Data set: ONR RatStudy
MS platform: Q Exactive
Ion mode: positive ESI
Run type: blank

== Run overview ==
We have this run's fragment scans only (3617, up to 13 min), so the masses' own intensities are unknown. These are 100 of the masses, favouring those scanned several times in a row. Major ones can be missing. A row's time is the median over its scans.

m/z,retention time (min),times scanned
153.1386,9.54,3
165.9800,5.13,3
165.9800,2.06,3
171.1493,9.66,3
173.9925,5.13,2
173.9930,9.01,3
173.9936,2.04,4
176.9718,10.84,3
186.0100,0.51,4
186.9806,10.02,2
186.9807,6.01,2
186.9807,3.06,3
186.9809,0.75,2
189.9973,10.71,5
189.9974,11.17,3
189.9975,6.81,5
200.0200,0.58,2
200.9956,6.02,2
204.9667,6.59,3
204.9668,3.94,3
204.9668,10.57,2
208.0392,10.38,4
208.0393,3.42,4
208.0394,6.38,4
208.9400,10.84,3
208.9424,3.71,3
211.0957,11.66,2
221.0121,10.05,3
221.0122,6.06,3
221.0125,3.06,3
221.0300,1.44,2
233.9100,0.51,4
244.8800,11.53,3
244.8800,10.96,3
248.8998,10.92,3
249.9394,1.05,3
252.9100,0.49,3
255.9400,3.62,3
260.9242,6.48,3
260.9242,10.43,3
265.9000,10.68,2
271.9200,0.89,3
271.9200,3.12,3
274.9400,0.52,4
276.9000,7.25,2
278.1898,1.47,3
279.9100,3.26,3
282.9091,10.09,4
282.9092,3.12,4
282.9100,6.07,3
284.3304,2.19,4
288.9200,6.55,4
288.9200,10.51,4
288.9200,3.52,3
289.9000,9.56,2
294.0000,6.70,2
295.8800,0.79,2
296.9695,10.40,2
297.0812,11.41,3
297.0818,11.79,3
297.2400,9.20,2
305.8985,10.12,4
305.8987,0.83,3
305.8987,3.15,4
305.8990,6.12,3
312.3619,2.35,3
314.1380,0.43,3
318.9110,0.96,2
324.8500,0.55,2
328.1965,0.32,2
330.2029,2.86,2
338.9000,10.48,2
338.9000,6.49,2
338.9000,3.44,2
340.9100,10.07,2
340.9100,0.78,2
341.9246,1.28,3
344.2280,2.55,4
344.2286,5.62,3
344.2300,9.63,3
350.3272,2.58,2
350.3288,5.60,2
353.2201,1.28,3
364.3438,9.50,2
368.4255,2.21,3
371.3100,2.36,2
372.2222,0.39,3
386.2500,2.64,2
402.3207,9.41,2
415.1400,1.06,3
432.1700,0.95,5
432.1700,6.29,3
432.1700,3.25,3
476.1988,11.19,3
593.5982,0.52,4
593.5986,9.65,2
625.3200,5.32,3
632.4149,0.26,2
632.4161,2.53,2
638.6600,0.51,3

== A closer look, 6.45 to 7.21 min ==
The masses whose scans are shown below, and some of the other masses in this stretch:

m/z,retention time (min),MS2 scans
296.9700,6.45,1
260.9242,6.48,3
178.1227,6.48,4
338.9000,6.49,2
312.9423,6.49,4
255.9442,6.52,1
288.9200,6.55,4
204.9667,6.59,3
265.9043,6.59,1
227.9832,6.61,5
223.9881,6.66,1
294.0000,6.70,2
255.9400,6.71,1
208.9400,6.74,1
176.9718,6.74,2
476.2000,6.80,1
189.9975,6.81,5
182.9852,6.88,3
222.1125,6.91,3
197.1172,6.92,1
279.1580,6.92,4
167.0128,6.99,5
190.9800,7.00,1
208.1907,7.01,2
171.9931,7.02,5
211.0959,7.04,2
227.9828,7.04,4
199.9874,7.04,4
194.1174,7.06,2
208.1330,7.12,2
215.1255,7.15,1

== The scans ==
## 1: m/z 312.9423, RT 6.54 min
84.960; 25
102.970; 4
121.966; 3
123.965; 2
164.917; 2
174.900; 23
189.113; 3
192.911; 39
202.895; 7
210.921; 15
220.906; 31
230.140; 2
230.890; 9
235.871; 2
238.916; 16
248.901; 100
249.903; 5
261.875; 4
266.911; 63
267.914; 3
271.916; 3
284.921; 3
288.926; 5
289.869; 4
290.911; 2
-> Likely inorganic or metal-containing ion. Estimated probability 0.80.

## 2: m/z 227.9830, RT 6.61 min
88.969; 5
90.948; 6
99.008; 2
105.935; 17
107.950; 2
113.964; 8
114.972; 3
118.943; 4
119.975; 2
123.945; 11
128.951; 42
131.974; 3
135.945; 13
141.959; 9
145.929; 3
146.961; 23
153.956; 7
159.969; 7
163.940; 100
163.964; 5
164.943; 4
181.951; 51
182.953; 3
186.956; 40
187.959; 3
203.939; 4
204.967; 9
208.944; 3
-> Likely inorganic or metal-containing ion. Estimated probability 0.80.

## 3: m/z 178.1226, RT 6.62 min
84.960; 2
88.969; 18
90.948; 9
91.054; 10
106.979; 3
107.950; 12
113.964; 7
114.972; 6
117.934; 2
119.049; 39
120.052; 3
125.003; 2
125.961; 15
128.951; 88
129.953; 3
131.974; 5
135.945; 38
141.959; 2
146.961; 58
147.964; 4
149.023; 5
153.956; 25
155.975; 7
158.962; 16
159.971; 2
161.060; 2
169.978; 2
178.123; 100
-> The ion is C11H16NO+. A better scan would help confirm this. Some main peaks are unassigned, so the spectrum may be mixed.

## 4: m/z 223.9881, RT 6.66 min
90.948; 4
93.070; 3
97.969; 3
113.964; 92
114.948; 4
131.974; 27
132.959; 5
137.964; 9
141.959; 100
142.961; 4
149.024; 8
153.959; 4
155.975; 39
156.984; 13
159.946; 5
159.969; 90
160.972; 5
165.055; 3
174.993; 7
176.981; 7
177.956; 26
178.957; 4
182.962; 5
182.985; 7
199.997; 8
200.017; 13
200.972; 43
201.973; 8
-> Likely inorganic or metal-containing ion. Estimated probability 0.80.

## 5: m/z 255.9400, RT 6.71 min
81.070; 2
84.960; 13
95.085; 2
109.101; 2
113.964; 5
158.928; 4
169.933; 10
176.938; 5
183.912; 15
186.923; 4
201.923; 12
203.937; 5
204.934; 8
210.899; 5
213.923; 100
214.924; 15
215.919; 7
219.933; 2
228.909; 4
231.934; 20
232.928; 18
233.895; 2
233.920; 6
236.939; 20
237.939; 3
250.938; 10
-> Likely inorganic or metal-containing ion. Estimated probability 0.80.

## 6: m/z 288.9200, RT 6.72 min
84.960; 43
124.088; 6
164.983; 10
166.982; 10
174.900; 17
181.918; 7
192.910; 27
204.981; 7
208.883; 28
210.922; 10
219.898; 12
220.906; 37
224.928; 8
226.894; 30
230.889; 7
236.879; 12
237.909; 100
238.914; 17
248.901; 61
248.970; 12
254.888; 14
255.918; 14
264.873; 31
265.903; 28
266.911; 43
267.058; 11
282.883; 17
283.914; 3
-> Likely inorganic or metal-containing ion. Estimated probability 0.80.

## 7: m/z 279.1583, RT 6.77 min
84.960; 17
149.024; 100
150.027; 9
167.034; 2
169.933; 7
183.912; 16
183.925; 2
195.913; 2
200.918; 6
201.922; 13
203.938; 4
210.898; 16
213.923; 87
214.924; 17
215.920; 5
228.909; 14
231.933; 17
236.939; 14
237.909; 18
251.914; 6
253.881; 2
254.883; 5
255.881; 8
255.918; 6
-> Ion C16H23O4+, likely [M+H]+ of C16H22O4; structure open. Some main peaks are unassigned, so the spectrum may be mixed.

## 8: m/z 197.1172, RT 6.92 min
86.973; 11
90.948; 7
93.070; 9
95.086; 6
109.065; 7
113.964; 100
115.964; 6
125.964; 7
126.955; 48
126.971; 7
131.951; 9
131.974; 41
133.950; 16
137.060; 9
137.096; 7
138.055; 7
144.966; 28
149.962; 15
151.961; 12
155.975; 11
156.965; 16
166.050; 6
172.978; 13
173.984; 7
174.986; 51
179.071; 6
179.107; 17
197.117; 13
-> Ion C11H17O3+, likely [M+H]+ of C11H16O3; structure open. Some main peaks are unassigned, so the spectrum may be mixed.

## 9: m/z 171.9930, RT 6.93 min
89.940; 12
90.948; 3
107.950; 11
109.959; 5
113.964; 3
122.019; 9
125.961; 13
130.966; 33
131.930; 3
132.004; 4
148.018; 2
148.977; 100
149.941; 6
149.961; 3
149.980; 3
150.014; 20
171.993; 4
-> Likely inorganic or metal-containing ion. Estimated probability 0.80.

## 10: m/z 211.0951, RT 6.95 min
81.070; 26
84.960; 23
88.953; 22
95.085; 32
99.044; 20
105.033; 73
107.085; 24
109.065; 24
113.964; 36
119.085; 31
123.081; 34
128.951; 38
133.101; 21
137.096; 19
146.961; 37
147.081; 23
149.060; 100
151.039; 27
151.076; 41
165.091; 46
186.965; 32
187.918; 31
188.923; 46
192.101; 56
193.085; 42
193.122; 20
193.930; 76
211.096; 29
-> Tentative composition C11H15O4+. Estimated probability 0.60.
Peak formulas, by exact mass: 81.070: C6H9+ | 95.085: C7H11+ | 99.044: C5H7O2+ | 105.033: C7H5O+ | 107.085: C8H11+ | 109.065: C7H9O+ | 119.085: C9H11+ (loss of C2H4O4) | 123.081: C8H11O+ (loss of C3H4O3) | 133.101: C10H13+ (loss of CH2O4) | 137.096: C9H13O+ (loss of C2H2O3) | 147.081: C10H11O+ (loss of CH2O2 + H2O) | 149.060: C9H9O2+ (loss of C2H6O2) | 151.039: C8H7O3+ (loss of C3H8O) | 151.076: C9H11O2+ (loss of C2H4O2) | 165.091: C10H13O2+ (loss of CH2O2) | 193.085: C11H13O3+ (loss of H2O) | 211.096: precursor

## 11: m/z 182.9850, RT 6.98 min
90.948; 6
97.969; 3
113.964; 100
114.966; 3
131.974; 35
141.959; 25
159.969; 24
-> Likely inorganic or metal-containing ion. Estimated probability 0.80.

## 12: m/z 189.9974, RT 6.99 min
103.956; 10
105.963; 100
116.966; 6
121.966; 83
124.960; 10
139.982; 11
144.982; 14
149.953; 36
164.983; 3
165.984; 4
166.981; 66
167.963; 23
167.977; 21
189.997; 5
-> Likely inorganic or metal-containing ion. Estimated probability 0.80.

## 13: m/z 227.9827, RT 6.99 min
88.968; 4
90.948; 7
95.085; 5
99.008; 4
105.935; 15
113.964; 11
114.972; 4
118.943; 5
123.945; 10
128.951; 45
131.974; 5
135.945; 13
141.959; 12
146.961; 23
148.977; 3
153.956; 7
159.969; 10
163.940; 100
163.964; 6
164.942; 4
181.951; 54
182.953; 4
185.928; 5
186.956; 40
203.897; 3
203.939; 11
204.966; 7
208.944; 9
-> Likely inorganic or metal-containing ion. Estimated probability 0.80.

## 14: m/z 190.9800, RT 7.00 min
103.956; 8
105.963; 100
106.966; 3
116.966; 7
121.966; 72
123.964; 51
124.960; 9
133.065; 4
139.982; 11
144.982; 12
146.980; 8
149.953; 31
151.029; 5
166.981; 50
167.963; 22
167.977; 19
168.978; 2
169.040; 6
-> Likely inorganic or metal-containing ion. Estimated probability 0.80.

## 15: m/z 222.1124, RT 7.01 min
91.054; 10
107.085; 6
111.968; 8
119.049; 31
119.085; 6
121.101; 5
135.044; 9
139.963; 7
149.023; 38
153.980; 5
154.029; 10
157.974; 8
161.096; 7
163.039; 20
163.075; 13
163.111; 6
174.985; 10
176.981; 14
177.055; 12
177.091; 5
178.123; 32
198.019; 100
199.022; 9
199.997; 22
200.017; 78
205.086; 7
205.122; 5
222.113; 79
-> Tentative composition C12H16NO3+.

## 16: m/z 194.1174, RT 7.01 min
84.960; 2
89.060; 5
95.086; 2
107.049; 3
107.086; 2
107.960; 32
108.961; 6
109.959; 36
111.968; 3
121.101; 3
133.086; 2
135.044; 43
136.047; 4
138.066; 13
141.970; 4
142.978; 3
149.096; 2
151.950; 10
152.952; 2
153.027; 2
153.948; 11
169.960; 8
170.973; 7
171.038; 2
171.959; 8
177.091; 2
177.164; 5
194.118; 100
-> The ion is C11H16NO2+.

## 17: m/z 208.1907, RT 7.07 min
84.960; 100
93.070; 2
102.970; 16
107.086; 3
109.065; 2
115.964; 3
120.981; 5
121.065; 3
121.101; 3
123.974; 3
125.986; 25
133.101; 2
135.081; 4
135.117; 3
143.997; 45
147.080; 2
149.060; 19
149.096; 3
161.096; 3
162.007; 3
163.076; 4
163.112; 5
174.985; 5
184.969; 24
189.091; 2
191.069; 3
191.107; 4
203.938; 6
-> Tentative composition C10H26NO3+. The call may need more than this one scan. Some main peaks are unassigned, so the spectrum may be mixed.

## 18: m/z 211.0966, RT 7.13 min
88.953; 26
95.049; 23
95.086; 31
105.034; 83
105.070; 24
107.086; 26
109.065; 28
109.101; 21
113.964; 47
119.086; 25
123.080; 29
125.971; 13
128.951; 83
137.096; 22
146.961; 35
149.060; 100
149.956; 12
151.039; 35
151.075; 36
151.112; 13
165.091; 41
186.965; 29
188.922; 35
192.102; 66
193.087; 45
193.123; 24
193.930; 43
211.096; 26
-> The ion is C11H15O4+. Estimated probability 0.99.
Peak formulas, by exact mass: 95.049: C6H7O+ | 95.086: C7H11+ | 105.034: C7H5O+ | 105.070: C8H9+ | 107.086: C8H11+ | 109.065: C7H9O+ | 109.101: C8H13+ | 119.086: C9H11+ (loss of C2H4O4) | 123.080: C8H11O+ (loss of C3H4O3) | 137.096: C9H13O+ (loss of C2H2O3) | 149.060: C9H9O2+ (loss of C2H6O2) | 151.039: C8H7O3+ (loss of C3H8O) | 151.075: C9H11O2+ (loss of C2H4O2) | 165.091: C10H13O2+ (loss of CH2O2) | 193.087: C11H13O3+ (loss of H2O) | 211.096: precursor

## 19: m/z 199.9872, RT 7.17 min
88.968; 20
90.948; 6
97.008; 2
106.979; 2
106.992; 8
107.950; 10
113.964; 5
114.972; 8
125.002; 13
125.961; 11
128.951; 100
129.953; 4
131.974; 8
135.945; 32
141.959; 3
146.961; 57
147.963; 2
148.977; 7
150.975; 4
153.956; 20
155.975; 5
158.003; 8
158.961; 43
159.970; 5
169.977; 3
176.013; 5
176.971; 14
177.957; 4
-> Likely inorganic or metal-containing ion. Estimated probability 0.80.

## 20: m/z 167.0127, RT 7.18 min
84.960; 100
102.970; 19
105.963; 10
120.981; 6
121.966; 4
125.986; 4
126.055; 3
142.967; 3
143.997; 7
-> Likely inorganic or metal-containing ion. Estimated probability 0.80.

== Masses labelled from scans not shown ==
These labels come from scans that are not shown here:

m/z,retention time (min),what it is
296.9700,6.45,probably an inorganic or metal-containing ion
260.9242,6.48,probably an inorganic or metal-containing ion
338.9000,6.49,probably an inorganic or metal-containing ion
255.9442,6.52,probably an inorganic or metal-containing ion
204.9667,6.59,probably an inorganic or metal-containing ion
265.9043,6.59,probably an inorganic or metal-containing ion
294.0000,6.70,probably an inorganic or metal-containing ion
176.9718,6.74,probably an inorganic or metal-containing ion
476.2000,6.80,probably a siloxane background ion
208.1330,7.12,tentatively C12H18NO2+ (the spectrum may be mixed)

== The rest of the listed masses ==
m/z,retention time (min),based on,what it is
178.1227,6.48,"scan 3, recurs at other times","probably C11H16NO+ (the spectrum may be mixed) (perhaps background, or a peak's tail)"
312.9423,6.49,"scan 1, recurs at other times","probably an inorganic or metal-containing ion (perhaps background, or a peak's tail)"
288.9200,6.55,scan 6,probably an inorganic or metal-containing ion
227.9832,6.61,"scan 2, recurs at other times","probably an inorganic or metal-containing ion (perhaps background, or a peak's tail)"
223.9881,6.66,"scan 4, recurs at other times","probably an inorganic or metal-containing ion (perhaps background, or a peak's tail)"
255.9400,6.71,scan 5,probably an inorganic or metal-containing ion
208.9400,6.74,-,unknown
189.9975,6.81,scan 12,probably an inorganic or metal-containing ion
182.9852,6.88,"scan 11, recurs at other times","probably an inorganic or metal-containing ion (perhaps background, or a peak's tail)"
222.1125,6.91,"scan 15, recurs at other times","tentatively C12H16NO3+ (perhaps background, or a peak's tail)"
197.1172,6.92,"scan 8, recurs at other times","probably C11H16O3 [M+H]+ (the spectrum may be mixed) (perhaps background, or a peak's tail)"
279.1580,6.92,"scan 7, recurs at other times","probably C16H22O4 [M+H]+ (the spectrum may be mixed) (perhaps background, or a peak's tail)"
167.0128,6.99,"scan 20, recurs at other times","probably an inorganic or metal-containing ion (perhaps background, or a peak's tail)"
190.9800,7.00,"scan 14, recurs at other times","probably an inorganic or metal-containing ion (perhaps background, or a peak's tail)"
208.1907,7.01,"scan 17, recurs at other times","tentatively C10H26NO3+ (the spectrum may be mixed) (perhaps background, or a peak's tail)"
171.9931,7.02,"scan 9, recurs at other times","probably an inorganic or metal-containing ion (perhaps background, or a peak's tail)"
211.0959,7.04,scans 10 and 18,tentatively C11H15O4+
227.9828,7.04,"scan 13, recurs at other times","probably an inorganic or metal-containing ion (perhaps background, or a peak's tail)"
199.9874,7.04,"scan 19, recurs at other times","probably an inorganic or metal-containing ion (perhaps background, or a peak's tail)"
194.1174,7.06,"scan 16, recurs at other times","probably C11H16NO2+ (perhaps background, or a peak's tail)"
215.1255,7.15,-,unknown